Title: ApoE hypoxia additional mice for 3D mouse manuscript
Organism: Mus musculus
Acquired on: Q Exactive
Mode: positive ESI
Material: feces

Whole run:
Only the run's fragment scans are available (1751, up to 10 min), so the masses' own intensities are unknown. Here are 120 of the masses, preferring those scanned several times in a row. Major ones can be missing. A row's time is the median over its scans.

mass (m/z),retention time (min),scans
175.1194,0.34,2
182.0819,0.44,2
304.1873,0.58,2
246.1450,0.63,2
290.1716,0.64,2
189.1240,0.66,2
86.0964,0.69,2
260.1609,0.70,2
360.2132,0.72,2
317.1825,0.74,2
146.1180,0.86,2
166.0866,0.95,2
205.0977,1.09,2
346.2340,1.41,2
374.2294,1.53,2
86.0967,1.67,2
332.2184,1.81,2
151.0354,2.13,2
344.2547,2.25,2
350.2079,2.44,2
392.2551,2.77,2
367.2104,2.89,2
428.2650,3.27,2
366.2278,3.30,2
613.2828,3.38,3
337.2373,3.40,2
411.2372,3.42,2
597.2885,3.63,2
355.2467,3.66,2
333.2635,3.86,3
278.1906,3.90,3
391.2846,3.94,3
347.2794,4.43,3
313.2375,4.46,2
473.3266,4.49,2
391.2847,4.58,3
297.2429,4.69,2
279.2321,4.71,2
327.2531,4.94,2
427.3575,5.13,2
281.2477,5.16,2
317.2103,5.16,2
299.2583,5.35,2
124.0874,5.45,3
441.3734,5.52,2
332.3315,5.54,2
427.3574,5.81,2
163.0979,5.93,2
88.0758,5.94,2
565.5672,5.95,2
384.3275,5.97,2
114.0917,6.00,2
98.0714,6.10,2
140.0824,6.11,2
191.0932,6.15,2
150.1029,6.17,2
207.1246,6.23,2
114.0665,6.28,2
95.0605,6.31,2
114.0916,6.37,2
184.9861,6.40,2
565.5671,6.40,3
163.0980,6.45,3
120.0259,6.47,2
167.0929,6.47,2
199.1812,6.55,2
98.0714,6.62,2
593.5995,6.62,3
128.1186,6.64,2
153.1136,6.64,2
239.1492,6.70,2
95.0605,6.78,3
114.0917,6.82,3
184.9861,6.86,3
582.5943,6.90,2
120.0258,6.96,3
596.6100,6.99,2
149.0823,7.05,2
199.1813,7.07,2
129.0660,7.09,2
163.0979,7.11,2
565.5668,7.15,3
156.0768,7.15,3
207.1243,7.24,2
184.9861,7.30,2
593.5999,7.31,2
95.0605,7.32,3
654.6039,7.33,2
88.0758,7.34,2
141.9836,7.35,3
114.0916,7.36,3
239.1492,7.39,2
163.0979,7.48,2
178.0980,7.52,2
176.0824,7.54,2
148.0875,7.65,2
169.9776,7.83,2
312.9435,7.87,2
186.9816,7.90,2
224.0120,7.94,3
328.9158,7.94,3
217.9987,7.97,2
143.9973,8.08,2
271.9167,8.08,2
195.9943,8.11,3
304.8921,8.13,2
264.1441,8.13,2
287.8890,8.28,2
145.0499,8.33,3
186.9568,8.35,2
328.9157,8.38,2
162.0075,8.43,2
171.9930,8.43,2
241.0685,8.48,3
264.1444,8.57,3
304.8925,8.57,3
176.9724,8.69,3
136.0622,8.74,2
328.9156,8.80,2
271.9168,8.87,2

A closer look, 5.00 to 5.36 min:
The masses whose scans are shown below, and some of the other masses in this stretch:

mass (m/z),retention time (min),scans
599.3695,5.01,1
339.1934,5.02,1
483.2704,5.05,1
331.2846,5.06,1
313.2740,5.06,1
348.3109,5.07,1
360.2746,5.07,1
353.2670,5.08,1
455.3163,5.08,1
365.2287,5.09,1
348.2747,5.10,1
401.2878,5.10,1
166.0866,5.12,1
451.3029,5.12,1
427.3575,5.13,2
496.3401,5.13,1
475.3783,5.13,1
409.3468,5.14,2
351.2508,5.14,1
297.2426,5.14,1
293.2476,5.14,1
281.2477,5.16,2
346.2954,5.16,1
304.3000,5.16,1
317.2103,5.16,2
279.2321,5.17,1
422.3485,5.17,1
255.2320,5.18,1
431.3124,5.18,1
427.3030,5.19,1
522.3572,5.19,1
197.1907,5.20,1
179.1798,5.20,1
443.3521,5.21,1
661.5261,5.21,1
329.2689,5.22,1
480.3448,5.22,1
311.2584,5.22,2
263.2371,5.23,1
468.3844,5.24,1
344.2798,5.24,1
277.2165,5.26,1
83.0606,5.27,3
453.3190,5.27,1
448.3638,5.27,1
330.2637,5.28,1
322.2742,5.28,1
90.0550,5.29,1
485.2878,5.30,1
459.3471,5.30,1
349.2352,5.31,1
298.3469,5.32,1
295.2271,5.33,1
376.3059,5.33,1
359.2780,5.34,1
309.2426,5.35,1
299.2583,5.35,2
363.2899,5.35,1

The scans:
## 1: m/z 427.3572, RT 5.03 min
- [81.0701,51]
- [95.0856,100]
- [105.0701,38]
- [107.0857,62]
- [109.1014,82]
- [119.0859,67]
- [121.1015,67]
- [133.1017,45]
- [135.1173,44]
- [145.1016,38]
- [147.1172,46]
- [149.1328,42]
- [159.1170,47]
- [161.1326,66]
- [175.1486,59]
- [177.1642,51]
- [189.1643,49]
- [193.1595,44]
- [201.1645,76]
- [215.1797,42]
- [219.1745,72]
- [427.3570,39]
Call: Composition C29H47O2+; not identified further. (p = 1.00). Likely class: Prenol lipids.
Fragment ions:
- 81.0701 C6H9+
- 95.0856 C7H11+
- 105.0701 C8H9+
- 107.0857 C8H11+
- 109.1014 C8H13+
- 119.0859 C9H11+
- 121.1015 C9H13+
- 133.1017 C10H13+
- 135.1173 C10H15+
- 145.1016 C11H13+
- 147.1172 C11H15+
- 149.1328 C11H17+
- 159.1170 C12H15+
- 161.1326 C12H17+
- 175.1486 C13H19+
- 177.1642 C13H21+
- 189.1643 C14H21+
- 193.1595 C13H21O+
- 201.1645 C15H21+
- 215.1797 C16H23+
- 219.1745 C15H23O+
- 427.3570 C29H47O2+ precursor

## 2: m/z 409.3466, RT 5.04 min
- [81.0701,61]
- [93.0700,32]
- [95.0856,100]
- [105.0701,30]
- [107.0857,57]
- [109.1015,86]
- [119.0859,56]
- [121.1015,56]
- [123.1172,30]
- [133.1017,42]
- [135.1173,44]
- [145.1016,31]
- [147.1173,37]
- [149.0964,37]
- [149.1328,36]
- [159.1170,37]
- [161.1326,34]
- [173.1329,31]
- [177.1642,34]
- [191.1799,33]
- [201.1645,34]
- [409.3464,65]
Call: The ion is best explained as C29H45O+.
Fragment ions:
- 81.0701 C6H9+
- 93.0700 C7H9+
- 95.0856 C7H11+
- 105.0701 C8H9+
- 107.0857 C8H11+
- 109.1015 C8H13+
- 119.0859 C9H11+
- 121.1015 C9H13+
- 123.1172 C9H15+
- 133.1017 C10H13+
- 135.1173 C10H15+
- 145.1016 C11H13+
- 147.1173 C11H15+
- 149.0964 C10H13O+
- 149.1328 C11H17+
- 159.1170 C12H15+
- 161.1326 C12H17+
- 173.1329 C13H17+
- 177.1642 C13H21+
- 191.1799 C14H23+
- 201.1645 C15H21+
- 409.3464 C29H45O+ precursor

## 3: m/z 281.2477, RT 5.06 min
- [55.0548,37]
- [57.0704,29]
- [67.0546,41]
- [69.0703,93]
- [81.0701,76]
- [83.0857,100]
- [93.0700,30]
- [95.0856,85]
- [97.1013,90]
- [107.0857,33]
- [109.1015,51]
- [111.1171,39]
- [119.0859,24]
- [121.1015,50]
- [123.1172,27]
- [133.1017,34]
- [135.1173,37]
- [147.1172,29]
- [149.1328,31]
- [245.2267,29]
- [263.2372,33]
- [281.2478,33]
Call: Composition C18H33O2+; not identified further. (p = 1.00). Likely class: Fatty Acyls.
Fragment ions:
- 55.0548 C4H7+
- 57.0704 C4H9+
- 67.0546 C5H7+
- 69.0703 C5H9+
- 81.0701 C6H9+
- 83.0857 C6H11+
- 93.0700 C7H9+
- 95.0856 C7H11+
- 97.1013 C7H13+
- 107.0857 C8H11+
- 109.1015 C8H13+
- 111.1171 C8H15+
- 119.0859 C9H11+
- 121.1015 C9H13+
- 123.1172 C9H15+
- 133.1017 C10H13+
- 135.1173 C10H15+
- 147.1172 C11H15+
- 149.1328 C11H17+
- 245.2267 C18H29+
- 263.2372 C18H31O+
- 281.2478 C18H33O2+ precursor

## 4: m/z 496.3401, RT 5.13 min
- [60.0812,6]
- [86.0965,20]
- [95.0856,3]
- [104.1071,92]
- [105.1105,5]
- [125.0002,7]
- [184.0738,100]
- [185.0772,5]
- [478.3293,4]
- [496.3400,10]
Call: Fragments are those of a lysophosphatidylcholine. Mass fits LPC 16:0, C24H50NO7P, as [M+H]+.
Fragment ions:
- 60.0812 C3H10N+
- 86.0965 C5H12N+
- 104.1071 C5H14NO+
- 125.0002 C2H6O4P+
- 184.0738 C5H15NO4P+
- 478.3293 C24H49NO6P+
- 496.3400 C24H51NO7P+ precursor

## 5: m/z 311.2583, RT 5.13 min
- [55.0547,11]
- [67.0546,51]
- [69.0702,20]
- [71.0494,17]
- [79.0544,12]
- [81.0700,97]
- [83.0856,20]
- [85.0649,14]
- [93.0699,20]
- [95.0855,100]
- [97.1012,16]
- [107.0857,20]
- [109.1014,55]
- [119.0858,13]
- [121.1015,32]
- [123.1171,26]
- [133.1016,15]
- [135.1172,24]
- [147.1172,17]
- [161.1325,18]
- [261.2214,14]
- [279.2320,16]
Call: Composition C19H35O3+; not identified further. (p = 1.00). Likely class: Fatty Acyls.
Fragment ions:
- 55.0547 C4H7+
- 67.0546 C5H7+
- 69.0702 C5H9+
- 71.0494 C4H7O+
- 79.0544 C6H7+
- 81.0700 C6H9+
- 83.0856 C6H11+
- 85.0649 C5H9O+
- 93.0699 C7H9+
- 95.0855 C7H11+
- 97.1012 C7H13+
- 107.0857 C8H11+
- 109.1014 C8H13+
- 119.0858 C9H11+
- 121.1015 C9H13+
- 123.1171 C9H15+
- 133.1016 C10H13+
- 135.1172 C10H15+
- 147.1172 C11H15+
- 161.1325 C12H17+
- 261.2214 C18H29O+
- 279.2320 C18H31O2+

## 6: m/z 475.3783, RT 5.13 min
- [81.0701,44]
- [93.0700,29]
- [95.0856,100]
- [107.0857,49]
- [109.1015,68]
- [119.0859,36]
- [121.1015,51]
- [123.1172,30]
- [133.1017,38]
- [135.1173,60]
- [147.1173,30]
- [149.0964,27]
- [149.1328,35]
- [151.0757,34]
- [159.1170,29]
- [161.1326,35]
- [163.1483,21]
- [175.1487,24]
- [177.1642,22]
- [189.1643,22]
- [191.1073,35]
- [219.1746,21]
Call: Composition C30H51O4+; not identified further. (p = 1.00). Likely class: Prenol lipids.
Fragment ions:
- 81.0701 C6H9+
- 93.0700 C7H9+
- 95.0856 C7H11+
- 107.0857 C8H11+
- 109.1015 C8H13+
- 119.0859 C9H11+
- 121.1015 C9H13+
- 123.1172 C9H15+
- 133.1017 C10H13+
- 135.1173 C10H15+
- 147.1173 C11H15+
- 149.0964 C10H13O+
- 149.1328 C11H17+
- 151.0757 C9H11O2+
- 159.1170 C12H15+
- 161.1326 C12H17+
- 163.1483 C12H19+
- 175.1487 C13H19+
- 177.1642 C13H21+
- 189.1643 C14H21+
- 191.1073 C12H15O2+
- 219.1746 C15H23O+

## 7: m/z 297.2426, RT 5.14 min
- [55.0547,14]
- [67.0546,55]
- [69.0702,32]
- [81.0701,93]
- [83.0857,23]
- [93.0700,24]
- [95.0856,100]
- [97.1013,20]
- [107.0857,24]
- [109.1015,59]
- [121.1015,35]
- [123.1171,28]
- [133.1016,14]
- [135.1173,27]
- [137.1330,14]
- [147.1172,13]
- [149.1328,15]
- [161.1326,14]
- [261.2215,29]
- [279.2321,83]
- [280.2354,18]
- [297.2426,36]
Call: Composition C18H33O3+; not identified further. (p = 1.00).
Fragment ions:
- 55.0547 C4H7+
- 67.0546 C5H7+
- 69.0702 C5H9+
- 81.0701 C6H9+
- 83.0857 C6H11+
- 93.0700 C7H9+
- 95.0856 C7H11+
- 97.1013 C7H13+
- 107.0857 C8H11+
- 109.1015 C8H13+
- 121.1015 C9H13+
- 123.1171 C9H15+
- 133.1016 C10H13+
- 135.1173 C10H15+
- 137.1330 C10H17+
- 147.1172 C11H15+
- 149.1328 C11H17+
- 161.1326 C12H17+
- 261.2215 C18H29O+
- 279.2321 C18H31O2+
- 297.2426 C18H33O3+ precursor

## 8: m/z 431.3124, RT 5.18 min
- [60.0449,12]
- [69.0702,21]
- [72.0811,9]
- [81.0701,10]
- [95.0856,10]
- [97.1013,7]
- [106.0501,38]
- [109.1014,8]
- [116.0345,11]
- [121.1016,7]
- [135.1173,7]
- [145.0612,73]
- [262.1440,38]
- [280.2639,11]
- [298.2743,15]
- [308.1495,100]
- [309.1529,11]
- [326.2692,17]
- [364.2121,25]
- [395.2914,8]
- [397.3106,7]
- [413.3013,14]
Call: Likely formula C22H42N2O6 ([M+H]+, ion C22H43N2O6+). (p = 0.98). Likely class: Carboxylic acids and derivatives.
Fragment ions:
- 60.0449 C2H6NO+
- 69.0702 C5H9+
- 72.0811 C4H10N+
- 81.0701 C6H9+
- 95.0856 C7H11+
- 97.1013 C7H13+
- 106.0501 C3H8NO3+
- 109.1014 C8H13+
- 116.0345 C4H6NO3+
- 121.1016 C9H13+
- 135.1173 C10H15+
- 145.0612 C5H9N2O3+
- 280.2639 C18H34NO+
- 298.2743 C18H36NO2+
- 326.2692 C19H36NO3+
- 395.2914 C22H39N2O4+
- 413.3013 C22H41N2O5+
Ranked candidates for C22H42N2O6 [M+H]+:
- N-3-hydroxy-13-methyl-hexadecanoyl glycyl-serine, CC(C)CCCCCCCCCCCC(O)CC(=O)NCC(=O)NC(CO)C(=O)O (0.23)
- CCCCCCCCCCCCCCC(O)CC(=O)NCC(=O)NC(CO)C(=O)O (in silico) (0.06)
- CCCC(C)CCCCCCCCCC(O)CC(=O)NCC(=O)NC(CO)C(=O)O (0.03)
- other (0.68)

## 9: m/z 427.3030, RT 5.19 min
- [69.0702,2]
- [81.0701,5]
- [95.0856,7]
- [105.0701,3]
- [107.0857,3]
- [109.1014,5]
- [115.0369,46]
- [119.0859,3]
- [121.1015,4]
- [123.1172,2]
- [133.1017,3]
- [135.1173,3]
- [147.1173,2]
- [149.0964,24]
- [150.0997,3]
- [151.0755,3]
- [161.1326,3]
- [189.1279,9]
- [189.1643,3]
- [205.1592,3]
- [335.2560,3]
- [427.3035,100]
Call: Tentative composition C22H44NaO6+. (p = 0.50).
Fragment ions:
- 69.0702 C5H9+
- 81.0701 C6H9+
- 95.0856 C7H11+
- 105.0701 C8H9+
- 107.0857 C8H11+
- 109.1014 C8H13+
- 115.0369 C3H8NaO3+
- 119.0859 C9H11+
- 121.1015 C9H13+
- 123.1172 C9H15+
- 133.1017 C10H13+
- 135.1173 C10H15+
- 147.1173 C11H15+
- 149.0964 C10H13O+
- 151.0755 C9H11O2+
- 161.1326 C12H17+
- 189.1279 C13H17O+
- 189.1643 C14H21+
- 205.1592 C14H21O+
- 335.2560 C19H36NaO3+
- 427.3035 C22H44NaO6+ precursor

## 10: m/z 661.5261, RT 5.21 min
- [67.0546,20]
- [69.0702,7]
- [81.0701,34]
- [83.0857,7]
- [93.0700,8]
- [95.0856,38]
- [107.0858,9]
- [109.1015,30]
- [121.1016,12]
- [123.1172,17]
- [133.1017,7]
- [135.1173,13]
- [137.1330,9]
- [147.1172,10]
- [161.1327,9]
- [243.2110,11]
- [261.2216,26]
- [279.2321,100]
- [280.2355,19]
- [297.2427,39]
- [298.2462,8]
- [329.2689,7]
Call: Formula candidates: C37H73O9+ 0.87. If right, neutral C37H72O9, [M+H]+. Under C37H73O9+: fragment formulas: 329.2689 C19H37O4+, 297.2427 C18H33O3+, 279.2321 C18H31O2+, 261.2216 C18H29O+, 243.2110 C18H27+, 161.1327 C12H17+, 147.1172 C11H15+, 137.1330 C10H17+, 135.1173 C10H15+, 133.1017 C10H13+, 123.1172 C9H15+, 121.1016 C9H13+, 109.1015 C8H13+, 107.0858 C8H11+, 95.0856 C7H11+, 93.0700 C7H9+, 83.0857 C6H11+, 81.0701 C6H9+, 69.0702 C5H9+, 67.0546 C5H7+.

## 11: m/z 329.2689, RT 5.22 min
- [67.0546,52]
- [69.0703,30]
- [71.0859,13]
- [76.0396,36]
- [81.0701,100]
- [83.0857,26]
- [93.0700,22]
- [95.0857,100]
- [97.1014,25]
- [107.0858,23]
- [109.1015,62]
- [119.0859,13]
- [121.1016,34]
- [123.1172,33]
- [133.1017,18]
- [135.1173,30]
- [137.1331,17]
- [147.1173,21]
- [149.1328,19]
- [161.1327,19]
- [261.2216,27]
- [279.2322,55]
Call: Likely formula C19H36O4 ([M+H]+, ion C19H37O4+). (p = 0.85).
Fragment ions:
- 67.0546 C5H7+
- 69.0703 C5H9+
- 71.0859 C5H11+
- 81.0701 C6H9+
- 83.0857 C6H11+
- 93.0700 C7H9+
- 95.0857 C7H11+
- 97.1014 C7H13+
- 107.0858 C8H11+
- 109.1015 C8H13+
- 119.0859 C9H11+
- 121.1016 C9H13+
- 123.1172 C9H15+
- 133.1017 C10H13+
- 135.1173 C10H15+
- 137.1331 C10H17+
- 147.1173 C11H15+
- 149.1328 C11H17+
- 161.1327 C12H17+
- 261.2216 C18H29O+
- 279.2322 C18H31O2+

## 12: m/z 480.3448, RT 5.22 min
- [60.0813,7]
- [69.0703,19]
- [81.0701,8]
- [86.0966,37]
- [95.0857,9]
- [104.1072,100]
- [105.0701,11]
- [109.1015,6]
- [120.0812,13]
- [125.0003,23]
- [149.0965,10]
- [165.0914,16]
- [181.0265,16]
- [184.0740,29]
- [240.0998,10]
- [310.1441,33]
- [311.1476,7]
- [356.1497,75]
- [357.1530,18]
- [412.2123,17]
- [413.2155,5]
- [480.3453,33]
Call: Likely formula C24H50NO6P ([M+H]+, ion C24H51NO6P+). (p = 0.96). Likely class: Glycerophospholipids.
Fragment ions:
- 60.0813 C3H10N+
- 69.0703 C5H9+
- 81.0701 C6H9+
- 86.0966 C5H12N+
- 95.0857 C7H11+
- 104.1072 C5H14NO+
- 105.0701 C8H9+
- 109.1015 C8H13+
- 120.0812 C8H10N+
- 125.0003 C2H6O4P+
- 149.0965 C10H13O+
- 165.0914 C10H13O2+
- 181.0265 C5H10O5P+
- 184.0740 C5H15NO4P+
- 240.0998 C8H19NO5P+
- 480.3453 C24H51NO6P+ precursor

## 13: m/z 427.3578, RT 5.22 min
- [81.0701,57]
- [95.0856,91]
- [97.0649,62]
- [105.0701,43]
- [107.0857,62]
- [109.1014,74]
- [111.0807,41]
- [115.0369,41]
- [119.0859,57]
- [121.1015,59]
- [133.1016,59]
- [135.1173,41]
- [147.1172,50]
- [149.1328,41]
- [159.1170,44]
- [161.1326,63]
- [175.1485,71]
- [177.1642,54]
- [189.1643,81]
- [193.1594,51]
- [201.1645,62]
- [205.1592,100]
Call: Composition C29H47O2+; not identified further. (p = 1.00). Likely class: Prenol lipids.
Fragment ions:
- 81.0701 C6H9+
- 95.0856 C7H11+
- 97.0649 C6H9O+
- 105.0701 C8H9+
- 107.0857 C8H11+
- 109.1014 C8H13+
- 111.0807 C7H11O+
- 119.0859 C9H11+
- 121.1015 C9H13+
- 133.1016 C10H13+
- 135.1173 C10H15+
- 147.1172 C11H15+
- 149.1328 C11H17+
- 159.1170 C12H15+
- 161.1326 C12H17+
- 175.1485 C13H19+
- 177.1642 C13H21+
- 189.1643 C14H21+
- 193.1594 C13H21O+
- 201.1645 C15H21+
- 205.1592 C14H21O+

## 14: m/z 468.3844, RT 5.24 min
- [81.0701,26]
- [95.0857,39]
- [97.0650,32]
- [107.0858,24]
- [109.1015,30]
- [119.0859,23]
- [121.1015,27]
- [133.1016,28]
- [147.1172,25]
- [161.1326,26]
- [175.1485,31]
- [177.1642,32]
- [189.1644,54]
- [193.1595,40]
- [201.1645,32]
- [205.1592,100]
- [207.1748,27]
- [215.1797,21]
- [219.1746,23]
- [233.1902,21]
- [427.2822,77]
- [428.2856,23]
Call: Tentative composition C31H50NO2+. This ion alone may not settle the call. (p = 0.82).
Fragment ions:
- 81.0701 C6H9+
- 95.0857 C7H11+
- 97.0650 C6H9O+
- 107.0858 C8H11+
- 109.1015 C8H13+
- 119.0859 C9H11+
- 121.1015 C9H13+
- 133.1016 C10H13+
- 147.1172 C11H15+
- 161.1326 C12H17+
- 175.1485 C13H19+
- 177.1642 C13H21+
- 189.1644 C14H21+
- 193.1595 C13H21O+
- 201.1645 C15H21+
- 205.1592 C14H21O+
- 207.1748 C14H23O+
- 215.1797 C16H23+
- 219.1746 C15H23O+
- 233.1902 C16H25O+

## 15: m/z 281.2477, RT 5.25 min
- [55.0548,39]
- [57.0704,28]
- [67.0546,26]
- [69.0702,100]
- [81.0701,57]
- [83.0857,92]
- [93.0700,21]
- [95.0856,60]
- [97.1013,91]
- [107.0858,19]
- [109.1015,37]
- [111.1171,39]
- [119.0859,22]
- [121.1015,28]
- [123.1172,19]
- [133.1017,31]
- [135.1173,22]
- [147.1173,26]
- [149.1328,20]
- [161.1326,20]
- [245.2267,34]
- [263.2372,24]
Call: Composition C18H33O2+; not identified further. (p = 1.00). Likely class: Fatty Acyls.
Fragment ions:
- 55.0548 C4H7+
- 57.0704 C4H9+
- 67.0546 C5H7+
- 69.0702 C5H9+
- 81.0701 C6H9+
- 83.0857 C6H11+
- 93.0700 C7H9+
- 95.0856 C7H11+
- 97.1013 C7H13+
- 107.0858 C8H11+
- 109.1015 C8H13+
- 111.1171 C8H15+
- 119.0859 C9H11+
- 121.1015 C9H13+
- 123.1172 C9H15+
- 133.1017 C10H13+
- 135.1173 C10H15+
- 147.1173 C11H15+
- 149.1328 C11H17+
- 245.2267 C18H29+
- 263.2372 C18H31O+

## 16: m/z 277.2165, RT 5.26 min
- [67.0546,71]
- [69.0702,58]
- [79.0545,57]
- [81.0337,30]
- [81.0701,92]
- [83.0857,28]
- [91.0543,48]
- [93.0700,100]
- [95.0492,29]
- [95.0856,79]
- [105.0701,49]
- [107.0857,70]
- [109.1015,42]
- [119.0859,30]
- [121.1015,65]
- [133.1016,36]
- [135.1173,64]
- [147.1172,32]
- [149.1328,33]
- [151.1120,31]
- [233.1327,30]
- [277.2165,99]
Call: Composition C18H29O2+; not identified further. (p = 1.00). Likely class: Fatty Acyls.
Fragment ions:
- 67.0546 C5H7+
- 69.0702 C5H9+
- 79.0545 C6H7+
- 81.0337 C5H5O+
- 81.0701 C6H9+
- 83.0857 C6H11+
- 91.0543 C7H7+
- 93.0700 C7H9+
- 95.0492 C6H7O+
- 95.0856 C7H11+
- 105.0701 C8H9+
- 107.0857 C8H11+
- 109.1015 C8H13+
- 119.0859 C9H11+
- 121.1015 C9H13+
- 133.1016 C10H13+
- 135.1173 C10H15+
- 147.1172 C11H15+
- 149.1328 C11H17+
- 151.1120 C10H15O+
- 277.2165 C18H29O2+ precursor

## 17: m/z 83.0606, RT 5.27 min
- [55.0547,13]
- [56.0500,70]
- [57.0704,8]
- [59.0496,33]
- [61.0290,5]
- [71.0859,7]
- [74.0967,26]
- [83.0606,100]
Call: Composition C4H7N2+; not identified further. Possibly formed in the source.

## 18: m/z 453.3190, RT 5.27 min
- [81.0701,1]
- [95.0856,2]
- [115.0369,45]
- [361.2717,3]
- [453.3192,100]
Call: Tentative composition C24H46NaO6+. (p = 0.78).
Fragment ions:
- 115.0369 C3H8NaO3+
- 361.2717 C21H38NaO3+
- 453.3192 C24H46NaO6+ precursor

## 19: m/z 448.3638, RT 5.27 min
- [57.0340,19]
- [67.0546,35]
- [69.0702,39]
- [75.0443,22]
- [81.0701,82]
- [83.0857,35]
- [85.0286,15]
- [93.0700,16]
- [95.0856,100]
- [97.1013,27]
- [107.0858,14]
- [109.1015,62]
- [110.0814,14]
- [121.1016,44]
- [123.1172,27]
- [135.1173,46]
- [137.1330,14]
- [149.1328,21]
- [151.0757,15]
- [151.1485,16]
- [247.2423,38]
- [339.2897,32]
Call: Tentative composition C24H50NO6+. (p = 0.68).
Fragment ions:
- 57.0340 C3H5O+
- 67.0546 C5H7+
- 69.0702 C5H9+
- 75.0443 C3H7O2+
- 81.0701 C6H9+
- 83.0857 C6H11+
- 85.0286 C4H5O2+
- 93.0700 C7H9+
- 95.0856 C7H11+
- 97.1013 C7H13+
- 107.0858 C8H11+
- 109.1015 C8H13+
- 121.1016 C9H13+
- 123.1172 C9H15+
- 135.1173 C10H15+
- 137.1330 C10H17+
- 149.1328 C11H17+
- 151.0757 C9H11O2+
- 151.1485 C11H19+
- 339.2897 C21H39O3+

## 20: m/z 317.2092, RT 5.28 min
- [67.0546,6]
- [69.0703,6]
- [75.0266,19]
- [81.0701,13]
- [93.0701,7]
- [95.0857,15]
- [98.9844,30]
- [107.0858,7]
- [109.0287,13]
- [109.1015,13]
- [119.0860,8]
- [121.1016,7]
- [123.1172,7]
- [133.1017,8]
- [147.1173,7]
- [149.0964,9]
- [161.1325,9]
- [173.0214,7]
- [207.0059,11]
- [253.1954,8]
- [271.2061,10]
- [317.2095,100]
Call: Likely formula C18H30O3 ([M+Na]+, ion C18H30NaO3+). This ion alone may not settle the call. (p = 0.82).
Fragment ions:
- 67.0546 C5H7+
- 69.0703 C5H9+
- 81.0701 C6H9+
- 93.0701 C7H9+
- 95.0857 C7H11+
- 107.0858 C8H11+
- 109.0287 C6H5O2+
- 109.1015 C8H13+
- 119.0860 C9H11+
- 121.1016 C9H13+
- 123.1172 C9H15+
- 133.1017 C10H13+
- 147.1173 C11H15+
- 149.0964 C10H13O+
- 161.1325 C12H17+
- 317.2095 C18H30NaO3+ precursor

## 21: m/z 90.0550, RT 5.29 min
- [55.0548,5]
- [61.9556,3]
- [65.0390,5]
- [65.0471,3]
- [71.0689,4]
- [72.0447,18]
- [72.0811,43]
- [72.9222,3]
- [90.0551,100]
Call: Likely formula C3H7NO2 ([M+H]+, ion C3H8NO2+).

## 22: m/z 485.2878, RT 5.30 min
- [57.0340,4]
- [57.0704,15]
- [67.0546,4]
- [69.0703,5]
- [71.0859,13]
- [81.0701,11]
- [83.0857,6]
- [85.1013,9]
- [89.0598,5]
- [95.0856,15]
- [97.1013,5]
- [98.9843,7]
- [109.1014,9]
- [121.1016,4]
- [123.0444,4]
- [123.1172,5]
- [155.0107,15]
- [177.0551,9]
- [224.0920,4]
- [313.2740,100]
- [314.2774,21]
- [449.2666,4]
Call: Tentatively the lipid LPG 16:0 (C22H45O9P, [M+H]+). (p = 0.66).
Fragment ions:
- 57.0704 C4H9+
- 67.0546 C5H7+
- 69.0703 C5H9+
- 71.0859 C5H11+
- 81.0701 C6H9+
- 83.0857 C6H11+
- 85.1013 C6H13+
- 89.0598 C4H9O2+
- 95.0856 C7H11+
- 97.1013 C7H13+
- 98.9843 H4O4P+
- 109.1014 C8H13+
- 123.0444 C7H7O2+
- 123.1172 C9H15+
- 155.0107 C3H8O5P+
- 177.0551 C10H9O3+
- 313.2740 C19H37O3+

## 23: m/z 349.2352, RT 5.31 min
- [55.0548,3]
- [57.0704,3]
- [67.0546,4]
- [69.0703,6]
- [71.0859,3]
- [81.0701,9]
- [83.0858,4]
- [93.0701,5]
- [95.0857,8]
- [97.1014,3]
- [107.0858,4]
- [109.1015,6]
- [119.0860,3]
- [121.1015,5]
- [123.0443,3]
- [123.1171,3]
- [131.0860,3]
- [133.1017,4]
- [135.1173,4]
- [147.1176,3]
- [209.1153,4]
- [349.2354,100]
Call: Likely formula C19H34O4 ([M+Na]+, ion C19H34NaO4+). (p = 0.77).
Fragment ions:
- 55.0548 C4H7+
- 57.0704 C4H9+
- 67.0546 C5H7+
- 69.0703 C5H9+
- 71.0859 C5H11+
- 81.0701 C6H9+
- 83.0858 C6H11+
- 93.0701 C7H9+
- 95.0857 C7H11+
- 97.1014 C7H13+
- 107.0858 C8H11+
- 109.1015 C8H13+
- 119.0860 C9H11+
- 121.1015 C9H13+
- 123.0443 C7H7O2+
- 123.1171 C9H15+
- 131.0860 C10H11+
- 133.1017 C10H13+
- 135.1173 C10H15+
- 147.1176 C11H15+
- 209.1153 C10H18NaO3+
- 349.2354 C19H34NaO4+ precursor

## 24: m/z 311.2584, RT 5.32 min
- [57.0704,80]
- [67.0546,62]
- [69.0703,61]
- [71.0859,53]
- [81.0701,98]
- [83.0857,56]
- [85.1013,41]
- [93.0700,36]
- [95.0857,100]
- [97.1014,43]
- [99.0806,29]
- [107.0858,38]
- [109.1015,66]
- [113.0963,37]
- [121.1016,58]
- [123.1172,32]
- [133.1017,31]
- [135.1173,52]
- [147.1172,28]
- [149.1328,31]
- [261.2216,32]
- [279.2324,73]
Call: Elutes with scan 11, and the two masses fit one molecule, C19H36O4, as [M+H]+ there and [M+H-H2O]+ here. So this ion is probably C19H35O3+.
Fragment ions:
- 57.0704 C4H9+
- 67.0546 C5H7+
- 69.0703 C5H9+
- 71.0859 C5H11+
- 81.0701 C6H9+
- 83.0857 C6H11+
- 85.1013 C6H13+
- 93.0700 C7H9+
- 95.0857 C7H11+
- 97.1014 C7H13+
- 99.0806 C6H11O+
- 107.0858 C8H11+
- 109.1015 C8H13+
- 113.0963 C7H13O+
- 121.1016 C9H13+
- 123.1172 C9H15+
- 133.1017 C10H13+
- 135.1173 C10H15+
- 147.1172 C11H15+
- 149.1328 C11H17+
- 261.2216 C18H29O+
- 279.2324 C18H31O2+

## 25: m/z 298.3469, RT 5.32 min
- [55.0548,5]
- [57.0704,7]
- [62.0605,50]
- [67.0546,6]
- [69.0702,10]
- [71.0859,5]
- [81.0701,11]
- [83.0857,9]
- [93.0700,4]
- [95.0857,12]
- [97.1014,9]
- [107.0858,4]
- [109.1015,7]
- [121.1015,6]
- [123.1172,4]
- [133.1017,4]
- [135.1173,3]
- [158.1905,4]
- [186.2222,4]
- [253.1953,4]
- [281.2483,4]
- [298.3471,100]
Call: Low-mass fragments fit 158.1905 C10H24N+, 97.1014 C7H13+, 95.0857 C7H11+, 93.0700 C7H9+, 83.0857 C6H11+, 81.0701 C6H9+, 71.0859 C5H11+, 69.0702 C5H9+, 67.0546 C5H7+, 62.0605 C2H8NO+, 57.0704 C4H9+, 55.0548 C4H7+.

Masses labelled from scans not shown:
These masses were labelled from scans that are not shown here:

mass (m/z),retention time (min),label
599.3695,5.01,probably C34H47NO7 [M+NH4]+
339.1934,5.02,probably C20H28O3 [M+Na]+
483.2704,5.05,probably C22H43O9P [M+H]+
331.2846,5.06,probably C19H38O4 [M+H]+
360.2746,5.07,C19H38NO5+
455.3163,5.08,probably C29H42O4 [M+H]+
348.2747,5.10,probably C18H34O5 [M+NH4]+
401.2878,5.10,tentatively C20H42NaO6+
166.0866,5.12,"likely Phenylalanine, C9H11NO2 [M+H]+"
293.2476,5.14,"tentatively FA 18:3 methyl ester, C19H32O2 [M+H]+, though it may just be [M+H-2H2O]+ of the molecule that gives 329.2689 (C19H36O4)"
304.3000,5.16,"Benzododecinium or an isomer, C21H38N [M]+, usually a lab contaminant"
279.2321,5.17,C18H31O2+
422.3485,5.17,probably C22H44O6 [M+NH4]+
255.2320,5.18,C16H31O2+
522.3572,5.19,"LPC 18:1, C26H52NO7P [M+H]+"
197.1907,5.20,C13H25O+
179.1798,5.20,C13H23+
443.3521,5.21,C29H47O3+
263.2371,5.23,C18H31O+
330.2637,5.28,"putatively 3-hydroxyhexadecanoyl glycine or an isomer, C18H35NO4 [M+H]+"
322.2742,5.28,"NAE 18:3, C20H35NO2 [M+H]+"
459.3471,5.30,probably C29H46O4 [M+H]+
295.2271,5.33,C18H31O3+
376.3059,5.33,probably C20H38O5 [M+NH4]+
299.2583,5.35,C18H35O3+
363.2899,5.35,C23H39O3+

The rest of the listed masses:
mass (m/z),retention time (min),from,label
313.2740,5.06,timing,probably [M+H-H2O]+ of the molecule that gives 331.2846 (C19H38O4)
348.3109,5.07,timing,probably [M+NH4]+ of the molecule that gives 331.2846 (C19H38O4)
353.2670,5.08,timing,probably [M+Na]+ of the molecule that gives 331.2846 (C19H38O4)
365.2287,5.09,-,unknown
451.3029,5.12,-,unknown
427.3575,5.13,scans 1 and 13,C29H47O2+
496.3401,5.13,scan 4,"LPC 16:0, C24H50NO7P [M+H]+"
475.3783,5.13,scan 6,C30H51O4+
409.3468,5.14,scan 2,C29H45O+
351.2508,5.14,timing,probably [M+Na]+ of the molecule that gives 329.2689 (C19H36O4)
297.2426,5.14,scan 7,C18H33O3+
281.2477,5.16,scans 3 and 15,C18H33O2+
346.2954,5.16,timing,probably [M+NH4]+ of the molecule that gives 329.2689 (C19H36O4)
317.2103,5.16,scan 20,probably C18H30O3 [M+Na]+
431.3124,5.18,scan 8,probably C22H42N2O6 [M+H]+
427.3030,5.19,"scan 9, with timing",probably [M+Na]+ of the molecule that gives 422.3485 (C22H44O6)
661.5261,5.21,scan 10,unknown
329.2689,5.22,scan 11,probably C19H36O4 [M+H]+
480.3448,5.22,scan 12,probably C24H50NO6P [M+H]+
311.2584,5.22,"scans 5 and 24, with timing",probably [M+H-H2O]+ of the molecule that gives 329.2689 (C19H36O4)
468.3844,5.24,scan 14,tentatively C31H50NO2+
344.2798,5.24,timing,probably [M+NH4]+ of the molecule that gives 349.2352 (C19H34O4)
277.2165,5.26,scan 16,C18H29O2+
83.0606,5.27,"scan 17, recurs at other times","probably C4H7N2+ (perhaps background, or a peak's tail)"
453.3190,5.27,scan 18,tentatively C24H46NaO6+
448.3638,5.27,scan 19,tentatively C24H50NO6+
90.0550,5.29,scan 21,probably C3H7NO2 [M+H]+
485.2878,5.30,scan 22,"tentatively LPG 16:0, C22H45O9P [M+H]+"
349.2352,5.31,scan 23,probably C19H34O4 [M+Na]+
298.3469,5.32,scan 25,unknown
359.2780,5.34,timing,probably [M+H]+ of the molecule that gives 376.3059 (C20H38O5)
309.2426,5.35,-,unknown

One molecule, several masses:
- At 5.06 min, 4 masses probably come from one molecule, C19H38O4: 331.2846 [M+H]+, 353.2670 [M+Na]+, 348.3109 [M+NH4]+ and 313.2740 [M+H-H2O]+.
- At 5.17 min, 2 masses probably come from one molecule, C22H44O6: 422.3485 [M+NH4]+ and 427.3030 [M+Na]+.
- At 5.22 min, 4 masses probably come from one molecule, C19H36O4: 329.2689 [M+H]+, 351.2508 [M+Na]+, 346.2954 [M+NH4]+ and 311.2584 [M+H-H2O]+.
- At 5.31 min, 2 masses probably come from one molecule, C19H34O4: 349.2352 [M+Na]+ and 344.2798 [M+NH4]+.
- At 5.33 min, 2 masses probably come from one molecule, C20H38O5: 376.3059 [M+NH4]+ and 359.2780 [M+H]+.